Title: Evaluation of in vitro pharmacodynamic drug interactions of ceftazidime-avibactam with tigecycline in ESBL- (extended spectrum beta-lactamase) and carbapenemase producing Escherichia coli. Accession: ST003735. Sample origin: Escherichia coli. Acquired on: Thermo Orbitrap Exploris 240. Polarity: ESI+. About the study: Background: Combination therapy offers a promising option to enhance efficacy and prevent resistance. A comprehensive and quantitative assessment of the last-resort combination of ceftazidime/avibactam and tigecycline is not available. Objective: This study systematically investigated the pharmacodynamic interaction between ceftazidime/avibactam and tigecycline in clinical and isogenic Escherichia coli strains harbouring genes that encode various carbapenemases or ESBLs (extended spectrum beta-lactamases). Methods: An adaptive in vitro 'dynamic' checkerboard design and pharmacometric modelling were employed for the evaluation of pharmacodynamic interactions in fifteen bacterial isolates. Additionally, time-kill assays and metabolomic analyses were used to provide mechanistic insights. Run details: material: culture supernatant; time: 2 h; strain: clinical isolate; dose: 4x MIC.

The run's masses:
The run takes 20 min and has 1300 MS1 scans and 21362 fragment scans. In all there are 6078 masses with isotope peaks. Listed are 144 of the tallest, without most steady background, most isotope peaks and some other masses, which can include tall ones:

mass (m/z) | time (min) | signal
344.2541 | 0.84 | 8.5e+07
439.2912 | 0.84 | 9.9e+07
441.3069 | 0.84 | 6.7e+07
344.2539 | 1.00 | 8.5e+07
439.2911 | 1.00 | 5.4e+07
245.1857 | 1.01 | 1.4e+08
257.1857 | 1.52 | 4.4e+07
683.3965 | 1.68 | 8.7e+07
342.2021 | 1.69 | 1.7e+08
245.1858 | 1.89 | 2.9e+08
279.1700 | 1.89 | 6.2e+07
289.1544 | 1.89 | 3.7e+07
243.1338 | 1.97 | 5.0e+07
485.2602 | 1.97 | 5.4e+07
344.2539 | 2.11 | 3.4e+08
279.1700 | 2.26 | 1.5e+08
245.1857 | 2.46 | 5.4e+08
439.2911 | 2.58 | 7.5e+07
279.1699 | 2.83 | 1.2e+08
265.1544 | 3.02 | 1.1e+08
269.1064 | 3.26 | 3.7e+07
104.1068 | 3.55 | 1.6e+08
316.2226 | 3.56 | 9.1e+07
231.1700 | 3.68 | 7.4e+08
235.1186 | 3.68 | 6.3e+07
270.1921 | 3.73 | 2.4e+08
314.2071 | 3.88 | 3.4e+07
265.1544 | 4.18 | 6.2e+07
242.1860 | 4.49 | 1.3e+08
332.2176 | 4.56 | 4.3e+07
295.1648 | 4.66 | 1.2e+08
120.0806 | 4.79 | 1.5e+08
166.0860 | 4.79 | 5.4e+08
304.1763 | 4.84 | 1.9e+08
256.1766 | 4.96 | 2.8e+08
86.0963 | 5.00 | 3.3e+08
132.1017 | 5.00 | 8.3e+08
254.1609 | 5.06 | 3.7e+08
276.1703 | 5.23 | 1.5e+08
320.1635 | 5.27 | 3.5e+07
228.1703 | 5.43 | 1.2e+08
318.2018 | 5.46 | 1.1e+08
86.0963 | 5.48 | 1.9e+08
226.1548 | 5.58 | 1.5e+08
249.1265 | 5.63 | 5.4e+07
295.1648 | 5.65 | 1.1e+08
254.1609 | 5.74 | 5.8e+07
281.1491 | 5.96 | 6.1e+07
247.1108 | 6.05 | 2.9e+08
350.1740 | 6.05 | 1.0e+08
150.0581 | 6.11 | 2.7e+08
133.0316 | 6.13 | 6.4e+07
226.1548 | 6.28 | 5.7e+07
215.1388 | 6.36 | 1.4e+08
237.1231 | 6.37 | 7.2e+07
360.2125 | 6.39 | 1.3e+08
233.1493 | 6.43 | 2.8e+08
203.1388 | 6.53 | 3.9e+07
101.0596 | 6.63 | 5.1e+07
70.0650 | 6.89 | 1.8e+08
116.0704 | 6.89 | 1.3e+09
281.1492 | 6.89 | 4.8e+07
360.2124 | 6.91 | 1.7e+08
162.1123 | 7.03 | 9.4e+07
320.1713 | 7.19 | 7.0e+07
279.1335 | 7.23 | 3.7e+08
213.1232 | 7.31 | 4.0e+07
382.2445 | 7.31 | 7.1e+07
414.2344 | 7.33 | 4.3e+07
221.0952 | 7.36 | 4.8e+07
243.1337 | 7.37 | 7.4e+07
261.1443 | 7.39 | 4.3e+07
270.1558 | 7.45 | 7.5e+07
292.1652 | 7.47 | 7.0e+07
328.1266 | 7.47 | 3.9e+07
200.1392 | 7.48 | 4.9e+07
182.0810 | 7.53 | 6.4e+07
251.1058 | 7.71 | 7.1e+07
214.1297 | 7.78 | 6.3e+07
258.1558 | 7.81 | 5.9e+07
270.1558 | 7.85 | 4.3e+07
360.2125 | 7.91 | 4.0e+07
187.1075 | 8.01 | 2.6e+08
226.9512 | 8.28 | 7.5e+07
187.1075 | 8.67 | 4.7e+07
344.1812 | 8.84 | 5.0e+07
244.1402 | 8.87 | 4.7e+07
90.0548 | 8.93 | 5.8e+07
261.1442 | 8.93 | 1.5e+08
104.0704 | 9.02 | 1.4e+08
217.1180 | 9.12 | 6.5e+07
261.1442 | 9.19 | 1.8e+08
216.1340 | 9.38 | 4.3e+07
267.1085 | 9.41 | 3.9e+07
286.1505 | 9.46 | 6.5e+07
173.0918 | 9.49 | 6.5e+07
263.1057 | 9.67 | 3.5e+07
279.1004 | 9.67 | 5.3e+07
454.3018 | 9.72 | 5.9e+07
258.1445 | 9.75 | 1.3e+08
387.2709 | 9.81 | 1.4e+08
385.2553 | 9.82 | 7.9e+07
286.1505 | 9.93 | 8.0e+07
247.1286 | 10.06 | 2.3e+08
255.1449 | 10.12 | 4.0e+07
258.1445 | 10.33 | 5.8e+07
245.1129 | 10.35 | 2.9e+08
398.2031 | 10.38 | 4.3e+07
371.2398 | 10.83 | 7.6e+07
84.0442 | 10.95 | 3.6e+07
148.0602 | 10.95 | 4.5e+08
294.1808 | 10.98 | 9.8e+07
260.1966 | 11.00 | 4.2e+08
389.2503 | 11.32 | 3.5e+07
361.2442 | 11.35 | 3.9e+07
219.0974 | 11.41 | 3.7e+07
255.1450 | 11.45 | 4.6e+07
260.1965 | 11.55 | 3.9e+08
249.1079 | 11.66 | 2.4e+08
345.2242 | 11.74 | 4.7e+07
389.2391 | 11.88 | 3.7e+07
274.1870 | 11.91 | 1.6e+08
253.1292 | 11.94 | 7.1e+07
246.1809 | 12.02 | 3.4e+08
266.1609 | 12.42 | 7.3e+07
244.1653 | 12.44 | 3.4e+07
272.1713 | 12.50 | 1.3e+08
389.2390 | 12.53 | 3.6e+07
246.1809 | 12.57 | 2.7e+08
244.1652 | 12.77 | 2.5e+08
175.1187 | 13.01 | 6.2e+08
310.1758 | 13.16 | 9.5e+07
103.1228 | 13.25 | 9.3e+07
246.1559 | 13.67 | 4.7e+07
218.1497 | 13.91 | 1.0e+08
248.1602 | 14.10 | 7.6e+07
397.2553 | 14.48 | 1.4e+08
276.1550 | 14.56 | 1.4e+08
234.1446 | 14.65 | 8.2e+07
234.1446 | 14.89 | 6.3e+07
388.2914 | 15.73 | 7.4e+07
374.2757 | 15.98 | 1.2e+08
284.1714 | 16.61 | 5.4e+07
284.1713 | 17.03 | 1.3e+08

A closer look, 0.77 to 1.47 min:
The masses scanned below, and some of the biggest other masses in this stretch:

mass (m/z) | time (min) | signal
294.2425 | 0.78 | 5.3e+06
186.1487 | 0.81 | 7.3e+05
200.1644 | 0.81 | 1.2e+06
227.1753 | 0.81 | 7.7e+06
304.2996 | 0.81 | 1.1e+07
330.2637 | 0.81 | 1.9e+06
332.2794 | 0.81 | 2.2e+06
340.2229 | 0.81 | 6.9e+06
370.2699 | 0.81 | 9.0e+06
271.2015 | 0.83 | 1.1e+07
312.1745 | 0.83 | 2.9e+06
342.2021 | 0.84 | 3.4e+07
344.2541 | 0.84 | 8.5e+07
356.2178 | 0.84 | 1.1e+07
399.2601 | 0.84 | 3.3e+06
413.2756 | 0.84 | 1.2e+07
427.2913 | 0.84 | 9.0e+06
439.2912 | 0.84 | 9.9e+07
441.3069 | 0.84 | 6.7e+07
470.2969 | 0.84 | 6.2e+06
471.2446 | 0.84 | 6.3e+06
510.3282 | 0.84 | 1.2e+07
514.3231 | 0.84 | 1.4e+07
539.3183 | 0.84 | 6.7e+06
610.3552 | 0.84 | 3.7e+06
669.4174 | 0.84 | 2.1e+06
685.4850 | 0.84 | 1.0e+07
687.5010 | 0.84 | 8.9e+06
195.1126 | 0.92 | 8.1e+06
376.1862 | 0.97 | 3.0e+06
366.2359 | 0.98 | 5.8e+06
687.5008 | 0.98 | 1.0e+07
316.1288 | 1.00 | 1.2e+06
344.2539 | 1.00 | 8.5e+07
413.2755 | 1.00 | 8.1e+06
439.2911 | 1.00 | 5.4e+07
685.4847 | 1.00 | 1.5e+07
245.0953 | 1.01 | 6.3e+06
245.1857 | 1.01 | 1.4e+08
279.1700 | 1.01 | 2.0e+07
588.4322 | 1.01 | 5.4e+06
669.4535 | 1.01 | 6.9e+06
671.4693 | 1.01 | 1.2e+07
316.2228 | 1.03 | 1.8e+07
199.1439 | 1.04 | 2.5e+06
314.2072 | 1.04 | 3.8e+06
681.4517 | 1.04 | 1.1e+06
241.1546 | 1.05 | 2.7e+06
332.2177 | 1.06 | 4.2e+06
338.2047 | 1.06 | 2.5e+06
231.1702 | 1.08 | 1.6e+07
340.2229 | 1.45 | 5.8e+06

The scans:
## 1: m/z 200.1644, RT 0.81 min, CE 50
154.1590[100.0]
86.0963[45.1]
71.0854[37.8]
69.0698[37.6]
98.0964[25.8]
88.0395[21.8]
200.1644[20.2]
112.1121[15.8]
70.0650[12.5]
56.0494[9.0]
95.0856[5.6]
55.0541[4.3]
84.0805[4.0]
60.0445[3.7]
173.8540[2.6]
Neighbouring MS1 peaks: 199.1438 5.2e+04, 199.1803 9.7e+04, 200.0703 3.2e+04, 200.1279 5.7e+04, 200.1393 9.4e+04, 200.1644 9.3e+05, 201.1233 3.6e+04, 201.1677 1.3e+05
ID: The ion is C11H22NO2+.
Peak formulas, by exact mass: 200.1644 precursor; 154.1590 C10H20N+ (loss of CH2O2); 112.1121 C7H14N+ (loss of C4H8O2); 98.0964 C6H12N+; 95.0856 C7H11+; 88.0395 C3H6NO2+; 86.0963 C5H12N+; 71.0854 C5H11+; 70.0650 C4H8N+; 69.0698 C5H9+; 56.0494 C3H6N+; 55.0541 C4H7+

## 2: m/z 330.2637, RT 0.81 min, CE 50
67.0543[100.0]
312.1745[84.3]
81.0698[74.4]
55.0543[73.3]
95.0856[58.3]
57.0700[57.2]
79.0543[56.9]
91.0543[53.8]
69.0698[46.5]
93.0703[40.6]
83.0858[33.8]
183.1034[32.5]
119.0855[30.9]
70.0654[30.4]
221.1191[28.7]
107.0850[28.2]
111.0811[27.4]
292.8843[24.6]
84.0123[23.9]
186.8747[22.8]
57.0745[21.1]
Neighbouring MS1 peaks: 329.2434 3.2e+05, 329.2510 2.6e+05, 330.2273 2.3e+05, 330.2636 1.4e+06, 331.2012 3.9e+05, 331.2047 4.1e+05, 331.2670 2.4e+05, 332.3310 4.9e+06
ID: The ion is C18H36NO4+.
Peak formulas, by exact mass: 119.0855 C9H11+; 111.0811 C7H11O+; 107.0850 C8H11+; 95.0856 C7H11+; 93.0703 C7H9+; 91.0543 C7H7+; 83.0858 C6H11+; 81.0698 C6H9+; 79.0543 C6H7+; 69.0698 C5H9+; 67.0543 C5H7+; 57.0700 C4H9+; 55.0543 C4H7+

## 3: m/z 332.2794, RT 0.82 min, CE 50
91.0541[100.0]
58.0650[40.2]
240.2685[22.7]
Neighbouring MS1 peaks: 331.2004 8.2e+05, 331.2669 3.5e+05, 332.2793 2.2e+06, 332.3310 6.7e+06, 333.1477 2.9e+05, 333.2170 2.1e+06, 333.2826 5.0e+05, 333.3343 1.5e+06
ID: The ion is C18H38NO4+.
Peak formulas, by exact mass: 240.2685 C16H34N+ (loss of C2H4O4); 91.0541 C7H7+

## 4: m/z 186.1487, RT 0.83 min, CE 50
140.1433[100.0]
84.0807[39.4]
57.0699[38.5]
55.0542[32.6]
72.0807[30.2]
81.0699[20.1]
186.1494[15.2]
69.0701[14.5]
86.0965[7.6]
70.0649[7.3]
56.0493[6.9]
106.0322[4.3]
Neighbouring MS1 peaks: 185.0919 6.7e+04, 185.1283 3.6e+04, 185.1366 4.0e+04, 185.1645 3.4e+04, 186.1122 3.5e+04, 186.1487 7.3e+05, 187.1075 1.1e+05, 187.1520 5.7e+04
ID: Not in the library, but it fragments like 2-methyl-2-(piperidin-1-yl)propanoic acid (CC(C)(C(=O)O)N1CCCCC1) offset by +14.0157 = +CH2. (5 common, 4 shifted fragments) Ion C10H20NO2+, neutral C10H19NO2. The link is tentative.
Peak formulas, by exact mass: 186.1494 precursor; 140.1433 C9H18N+ (loss of CH2O2); 86.0965 C5H12N+; 84.0807 C5H10N+; 81.0699 C6H9+; 72.0807 C4H10N+; 70.0649 C4H8N+; 69.0701 C5H9+; 56.0493 C3H6N+; 55.0542 C4H7+

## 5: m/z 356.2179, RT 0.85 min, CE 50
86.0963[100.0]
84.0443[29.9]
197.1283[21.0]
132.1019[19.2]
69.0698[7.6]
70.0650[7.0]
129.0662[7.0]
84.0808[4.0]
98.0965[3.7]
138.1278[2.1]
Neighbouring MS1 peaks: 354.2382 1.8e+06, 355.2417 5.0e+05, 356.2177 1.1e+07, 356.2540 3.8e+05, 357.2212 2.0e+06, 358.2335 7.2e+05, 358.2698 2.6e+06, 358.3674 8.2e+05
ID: The ion is C17H30N3O5+.
Peak formulas, by exact mass: 197.1283 C10H17N2O2+; 132.1019 C6H14NO2+; 129.0662 C5H9N2O2+; 86.0963 C5H12N+; 84.0808 C5H10N+; 84.0443 C4H6NO+; 70.0650 C4H8N+; 69.0698 C5H9+

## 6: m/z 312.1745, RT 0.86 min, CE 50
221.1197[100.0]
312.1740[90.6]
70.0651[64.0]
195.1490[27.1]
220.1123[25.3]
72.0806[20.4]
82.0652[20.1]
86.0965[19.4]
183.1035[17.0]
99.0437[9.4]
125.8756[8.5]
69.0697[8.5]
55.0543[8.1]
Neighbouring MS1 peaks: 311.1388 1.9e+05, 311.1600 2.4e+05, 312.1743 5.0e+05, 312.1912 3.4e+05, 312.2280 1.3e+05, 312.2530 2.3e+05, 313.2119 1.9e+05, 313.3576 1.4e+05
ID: Formula candidates: C23H22N+ 0.86. Under C23H22N+: peaks explained: 220.1123 C16H14N+, 86.0965 C5H12N+, 82.0652 C5H8N+, 72.0806 C4H10N+, 70.0651 C4H8N+, 69.0697 C5H9+, 55.0543 C4H7+. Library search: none. The spectrum may be mixed.

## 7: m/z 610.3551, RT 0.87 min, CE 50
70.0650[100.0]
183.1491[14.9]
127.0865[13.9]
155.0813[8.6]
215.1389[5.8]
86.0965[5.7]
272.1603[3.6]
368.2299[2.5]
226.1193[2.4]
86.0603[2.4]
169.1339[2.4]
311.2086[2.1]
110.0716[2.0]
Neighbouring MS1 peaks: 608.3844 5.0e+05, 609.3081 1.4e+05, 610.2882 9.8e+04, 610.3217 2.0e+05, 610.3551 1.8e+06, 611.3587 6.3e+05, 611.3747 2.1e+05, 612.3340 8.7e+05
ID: The ion is C28H48N7O8+. Class: Polypeptides.
Peak formulas, by exact mass: 215.1389 C10H19N2O3+; 183.1491 C10H19N2O+; 155.0813 C7H11N2O2+; 127.0865 C6H11N2O+; 86.0965 C5H12N+; 70.0650 C4H8N+

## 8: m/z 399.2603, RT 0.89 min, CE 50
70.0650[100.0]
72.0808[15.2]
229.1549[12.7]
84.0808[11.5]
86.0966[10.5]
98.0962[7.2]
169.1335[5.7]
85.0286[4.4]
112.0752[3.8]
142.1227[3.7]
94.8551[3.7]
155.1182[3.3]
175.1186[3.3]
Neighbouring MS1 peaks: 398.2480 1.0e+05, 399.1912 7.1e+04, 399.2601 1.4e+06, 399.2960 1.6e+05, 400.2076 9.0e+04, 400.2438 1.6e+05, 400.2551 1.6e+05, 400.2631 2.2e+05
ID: C19H35N4O5+; most likely C19H34N4O5 as [M+H]+. No structure assigned.
Structure candidates for C19H34N4O5 [M+H]+, most likely first: CCC(C)C(NC(=O)C1CCCN1C(=O)C(NC(=O)C(C)N)C(C)C)C(=O)O: 0.18; CC(C)CC(NC(=O)C1CCCN1C(=O)C(NC(=O)C(C)N)C(C)C)C(=O)O (in silico): 0.04; not listed: 0.78
Peak formulas, by exact mass: 229.1549 C11H21N2O3+; 169.1335 C9H17N2O+; 98.0962 C6H12N+; 86.0966 C5H12N+; 85.0286 C4H5O2+; 84.0808 C5H10N+; 72.0808 C4H10N+; 70.0650 C4H8N+

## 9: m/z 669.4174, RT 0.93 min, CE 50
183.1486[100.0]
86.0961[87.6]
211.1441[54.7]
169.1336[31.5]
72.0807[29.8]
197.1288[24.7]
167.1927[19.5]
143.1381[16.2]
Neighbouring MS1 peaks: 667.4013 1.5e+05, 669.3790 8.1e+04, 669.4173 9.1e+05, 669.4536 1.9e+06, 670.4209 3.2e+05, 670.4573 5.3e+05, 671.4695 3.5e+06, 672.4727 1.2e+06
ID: C32H57N6O9+; most likely C32H56N6O9 as [M+H]+. No structure assigned.
Peak formulas, by exact mass: 211.1441 C11H19N2O2+; 197.1288 C10H17N2O2+; 183.1486 C10H19N2O+; 169.1336 C9H17N2O+; 86.0961 C5H12N+; 72.0807 C4H10N+

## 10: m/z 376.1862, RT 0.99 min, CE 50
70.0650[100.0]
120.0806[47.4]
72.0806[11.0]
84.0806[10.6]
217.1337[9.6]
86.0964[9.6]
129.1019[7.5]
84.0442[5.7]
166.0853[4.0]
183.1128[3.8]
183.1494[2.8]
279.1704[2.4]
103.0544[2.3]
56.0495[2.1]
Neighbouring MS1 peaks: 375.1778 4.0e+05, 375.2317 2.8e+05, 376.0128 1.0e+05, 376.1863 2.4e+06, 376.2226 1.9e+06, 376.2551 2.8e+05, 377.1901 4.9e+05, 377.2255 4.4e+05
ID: C19H26N3O5+; most likely C19H25N3O5 as [M+H]+. No structure assigned.
Peak formulas, by exact mass: 217.1337 C13H17N2O+; 129.1019 C6H13N2O+; 120.0806 C8H10N+; 86.0964 C5H12N+; 84.0806 C5H10N+; 84.0442 C4H6NO+; 72.0806 C4H10N+; 70.0650 C4H8N+

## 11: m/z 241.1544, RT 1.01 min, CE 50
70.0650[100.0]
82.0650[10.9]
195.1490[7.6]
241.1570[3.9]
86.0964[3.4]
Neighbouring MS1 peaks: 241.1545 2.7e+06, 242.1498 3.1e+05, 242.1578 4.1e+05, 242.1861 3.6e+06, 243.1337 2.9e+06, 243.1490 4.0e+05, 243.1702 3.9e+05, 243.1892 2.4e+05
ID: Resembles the [M+H]+ spectrum of Pro-ile (CCC(C)C(NC(=O)C1CCCN1)C(=O)O, m/z 229.1547); the precursor differs by +C. (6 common, 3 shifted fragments) That gives C12H20N2O3 ([M+H]+). The scaffold is a hypothesis.
Peak formulas, by exact mass: 241.1570 precursor; 195.1490 C11H19N2O+ (loss of CH2O2); 86.0964 C5H12N+; 82.0650 C5H8N+; 70.0650 C4H8N+

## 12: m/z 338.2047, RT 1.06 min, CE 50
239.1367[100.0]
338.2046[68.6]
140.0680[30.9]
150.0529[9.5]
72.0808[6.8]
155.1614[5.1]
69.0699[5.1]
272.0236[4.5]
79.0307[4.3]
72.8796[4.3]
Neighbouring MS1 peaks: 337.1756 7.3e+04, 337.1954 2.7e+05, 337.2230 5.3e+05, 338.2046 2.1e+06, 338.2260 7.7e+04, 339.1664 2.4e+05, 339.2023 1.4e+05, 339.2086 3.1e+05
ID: C15H29N3NaO4+; most likely C15H29N3O4 as [M+Na]+. No structure assigned.
Structure candidates for C15H29N3O4 [M+Na]+, most likely first: CC(C)C(N)C(=O)NC(C(=O)NC(C(=O)O)C(C)C)C(C)C: 0.35; not listed: 0.65
Peak formulas, by exact mass: 338.2046 precursor; 239.1367 C10H20N2NaO3+ (loss of C5H9NO); 150.0529 C6H9NNaO2+; 140.0680 C5H11NNaO2+; 72.0808 C4H10N+; 69.0699 C5H9+

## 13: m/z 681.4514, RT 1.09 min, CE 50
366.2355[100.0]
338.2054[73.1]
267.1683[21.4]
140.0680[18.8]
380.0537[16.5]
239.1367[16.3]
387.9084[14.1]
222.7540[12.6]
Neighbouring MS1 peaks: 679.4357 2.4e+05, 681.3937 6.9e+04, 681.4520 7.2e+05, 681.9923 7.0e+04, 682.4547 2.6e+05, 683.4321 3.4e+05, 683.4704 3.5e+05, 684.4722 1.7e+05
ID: Tentative composition C32H62N6NaO8+. Another ion of the same compound would help confirm this.
Peak formulas, by exact mass: 338.2054 C15H29N3NaO4+; 267.1683 C12H24N2NaO3+; 239.1367 C10H20N2NaO3+; 140.0680 C5H11NNaO2+

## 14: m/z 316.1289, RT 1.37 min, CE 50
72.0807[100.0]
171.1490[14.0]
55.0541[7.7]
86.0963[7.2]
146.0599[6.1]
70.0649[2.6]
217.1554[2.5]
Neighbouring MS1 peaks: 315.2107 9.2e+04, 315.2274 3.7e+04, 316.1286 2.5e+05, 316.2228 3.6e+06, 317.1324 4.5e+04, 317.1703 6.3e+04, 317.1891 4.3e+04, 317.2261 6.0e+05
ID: Tentative composition C16H18N3O4+. The spectrum may be mixed.
Structure candidates for C16H17N3O4 [M+H]+, most likely first: Asperochramide D, O=C1NC(CC2(O)C(=O)Nc3ccccc32)C(=O)N2CCCC12: 0.18; not listed: 0.82
Peak formulas, by exact mass: 146.0599 C9H8NO+; 86.0963 C5H12N+; 72.0807 C4H10N+; 55.0541 C4H7+

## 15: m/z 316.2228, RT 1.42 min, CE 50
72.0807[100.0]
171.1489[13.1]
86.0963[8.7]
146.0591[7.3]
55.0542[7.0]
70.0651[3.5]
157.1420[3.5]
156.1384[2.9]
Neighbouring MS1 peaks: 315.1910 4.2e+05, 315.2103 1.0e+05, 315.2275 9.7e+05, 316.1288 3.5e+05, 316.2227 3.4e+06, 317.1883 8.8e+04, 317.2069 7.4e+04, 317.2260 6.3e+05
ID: This mass peaks at the same time as that of scan 12, and together they fit one molecule, C15H29N3O4, as [M+Na]+ there and [M+H]+ here. [M+H]+ of C15H29N3O4; probably CC(C)C(N)C(=O)NC(C(=O)NC(C(=O)O)C(C)C)C(C)C or a near isomer.
Peak formulas, by exact mass: 171.1489 C9H19N2O+; 146.0591 C9H8NO+; 86.0963 C5H12N+; 72.0807 C4H10N+; 55.0542 C4H7+

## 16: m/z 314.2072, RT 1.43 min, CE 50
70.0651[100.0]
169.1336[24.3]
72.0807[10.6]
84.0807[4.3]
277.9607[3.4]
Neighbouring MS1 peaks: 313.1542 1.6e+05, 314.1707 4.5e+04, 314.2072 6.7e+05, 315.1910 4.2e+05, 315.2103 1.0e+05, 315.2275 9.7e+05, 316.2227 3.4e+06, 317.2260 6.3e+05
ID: Tentatively Pro-Val-Val, CC(C)C(NC(=O)C(NC(=O)C1CCCN1)C(C)C)C(=O)O or a related isomer (C15H27N3O4, [M+H]+).
Peak formulas, by exact mass: 169.1336 C9H17N2O+; 84.0807 C5H10N+; 72.0807 C4H10N+; 70.0651 C4H8N+

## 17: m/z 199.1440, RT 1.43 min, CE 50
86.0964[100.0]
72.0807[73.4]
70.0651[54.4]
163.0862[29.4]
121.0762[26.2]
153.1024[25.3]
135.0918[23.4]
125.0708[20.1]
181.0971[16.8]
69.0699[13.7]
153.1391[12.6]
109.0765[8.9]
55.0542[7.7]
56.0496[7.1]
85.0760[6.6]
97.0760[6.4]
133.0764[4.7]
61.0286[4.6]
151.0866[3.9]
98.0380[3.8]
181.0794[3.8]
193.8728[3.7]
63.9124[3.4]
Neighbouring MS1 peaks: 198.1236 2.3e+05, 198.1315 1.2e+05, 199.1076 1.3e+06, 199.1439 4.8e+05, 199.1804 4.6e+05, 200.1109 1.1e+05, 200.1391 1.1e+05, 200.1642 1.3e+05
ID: C10H19N2O2+; most likely C10H18N2O2 as [M+H]+. No structure assigned. The spectrum may be mixed.
Peak formulas, by exact mass: 153.1391 C9H17N2+ (loss of CH2O2); 153.1024 C8H13N2O+ (loss of C2H6O); 135.0918 C8H11N2+; 133.0764 C8H9N2+; 125.0708 C6H9N2O+ (loss of C4H10O); 121.0762 C7H9N2+; 109.0765 C6H9N2+ (loss of C4H10O2); 97.0760 C5H9N2+; 86.0964 C5H12N+; 85.0760 C4H9N2+; 72.0807 C4H10N+; 70.0651 C4H8N+; 69.0699 C5H9+; 61.0286 C2H5O2+; 56.0496 C3H6N+; 55.0542 C4H7+

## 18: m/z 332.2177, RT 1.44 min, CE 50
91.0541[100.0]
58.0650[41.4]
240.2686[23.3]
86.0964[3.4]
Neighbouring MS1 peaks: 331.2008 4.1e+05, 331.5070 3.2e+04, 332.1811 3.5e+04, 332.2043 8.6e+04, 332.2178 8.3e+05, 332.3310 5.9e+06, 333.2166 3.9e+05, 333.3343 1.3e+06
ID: Tentative composition C15H30N3O5+. Another ion of the same compound would help confirm this. The spectrum may be mixed.
Peak formulas, by exact mass: 91.0541 C7H7+; 58.0650 C3H8N+

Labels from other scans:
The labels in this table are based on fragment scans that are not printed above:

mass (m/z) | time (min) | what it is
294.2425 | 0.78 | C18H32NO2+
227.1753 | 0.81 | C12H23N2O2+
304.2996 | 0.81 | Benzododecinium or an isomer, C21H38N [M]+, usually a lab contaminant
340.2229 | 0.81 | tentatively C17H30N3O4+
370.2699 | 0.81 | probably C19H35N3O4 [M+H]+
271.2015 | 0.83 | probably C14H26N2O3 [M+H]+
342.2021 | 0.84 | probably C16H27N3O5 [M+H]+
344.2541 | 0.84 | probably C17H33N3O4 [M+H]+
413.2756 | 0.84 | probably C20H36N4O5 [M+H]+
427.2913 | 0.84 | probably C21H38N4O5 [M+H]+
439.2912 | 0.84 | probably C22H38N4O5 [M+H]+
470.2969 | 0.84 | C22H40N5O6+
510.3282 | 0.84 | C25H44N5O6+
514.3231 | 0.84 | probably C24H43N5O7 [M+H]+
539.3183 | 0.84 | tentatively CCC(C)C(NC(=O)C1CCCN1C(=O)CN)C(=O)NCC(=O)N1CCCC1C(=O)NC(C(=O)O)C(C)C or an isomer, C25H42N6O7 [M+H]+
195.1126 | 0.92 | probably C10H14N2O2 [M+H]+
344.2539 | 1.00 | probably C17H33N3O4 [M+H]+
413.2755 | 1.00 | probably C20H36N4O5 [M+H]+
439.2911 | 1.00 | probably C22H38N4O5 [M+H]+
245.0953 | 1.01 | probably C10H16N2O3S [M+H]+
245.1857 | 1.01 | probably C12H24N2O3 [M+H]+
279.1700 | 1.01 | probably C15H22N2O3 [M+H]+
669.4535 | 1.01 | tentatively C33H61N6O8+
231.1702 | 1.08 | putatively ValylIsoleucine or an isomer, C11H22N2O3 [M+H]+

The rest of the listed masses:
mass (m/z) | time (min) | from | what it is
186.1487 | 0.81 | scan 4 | C10H20NO2+
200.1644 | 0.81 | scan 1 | C11H22NO2+
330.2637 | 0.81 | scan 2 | C18H36NO4+
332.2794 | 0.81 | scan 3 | C18H38NO4+
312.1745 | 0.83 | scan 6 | unassigned
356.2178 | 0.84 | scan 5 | C17H30N3O5+
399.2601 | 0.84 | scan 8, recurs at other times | probably C19H34N4O5 [M+H]+ (perhaps background, or a peak's tail)
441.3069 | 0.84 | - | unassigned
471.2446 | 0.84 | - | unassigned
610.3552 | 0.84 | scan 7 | C28H48N7O8+
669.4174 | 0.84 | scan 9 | probably C32H56N6O9 [M+H]+
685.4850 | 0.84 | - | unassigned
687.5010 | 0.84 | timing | probably [2M+H]+ of the molecule that gives 344.2541 (C17H33N3O4)
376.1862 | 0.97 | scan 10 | probably C19H25N3O5 [M+H]+
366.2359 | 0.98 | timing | probably [M+Na]+ of the molecule that gives 344.2539 (C17H33N3O4)
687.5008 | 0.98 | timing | probably [2M+H]+ of the molecule that gives 344.2539 (C17H33N3O4)
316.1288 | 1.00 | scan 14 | tentatively C16H18N3O4+ (the spectrum may be mixed)
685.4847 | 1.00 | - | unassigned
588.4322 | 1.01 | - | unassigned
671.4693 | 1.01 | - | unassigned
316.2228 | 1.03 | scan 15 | likely CC(C)C(N)C(=O)NC(C(=O)NC(C(=O)O)C(C)C)C(C)C or an isomer, C15H29N3O4 [M+H]+
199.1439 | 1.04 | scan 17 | probably C10H18N2O2 [M+H]+ (the spectrum may be mixed)
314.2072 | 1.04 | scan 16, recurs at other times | tentatively Pro-Val-Val or an isomer, C15H27N3O4 [M+H]+ (perhaps background, or a peak's tail)
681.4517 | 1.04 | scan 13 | tentatively C32H62N6NaO8+
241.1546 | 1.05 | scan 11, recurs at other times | probably C12H20N2O3 [M+H]+ (perhaps background, or a peak's tail)
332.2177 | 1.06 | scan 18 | tentatively C15H30N3O5+ (the spectrum may be mixed)
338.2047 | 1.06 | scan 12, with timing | probably [M+Na]+ of the molecule that gives 316.2228 (likely CC(C)C(N)C(=O)NC(C(=O)NC(C(=O)O)C(C)C)C(C)C or an isomer)
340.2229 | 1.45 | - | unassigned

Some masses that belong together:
- At 0.84 min, 2 masses probably come from one molecule, C17H33N3O4: 344.2541 [M+H]+ and 687.5010 [2M+H]+.
- At 1.00 min, 3 masses probably come from one molecule, C17H33N3O4: 344.2539 [M+H]+, 366.2359 [M+Na]+ and 687.5008 [2M+H]+.
- At 1.03 min, 2 masses probably come from one molecule, likely CC(C)C(N)C(=O)NC(C(=O)NC(C(=O)O)C(C)C)C(C)C or an isomer (C15H29N3O4): 316.2228 [M+H]+ and 338.2047 [M+Na]+.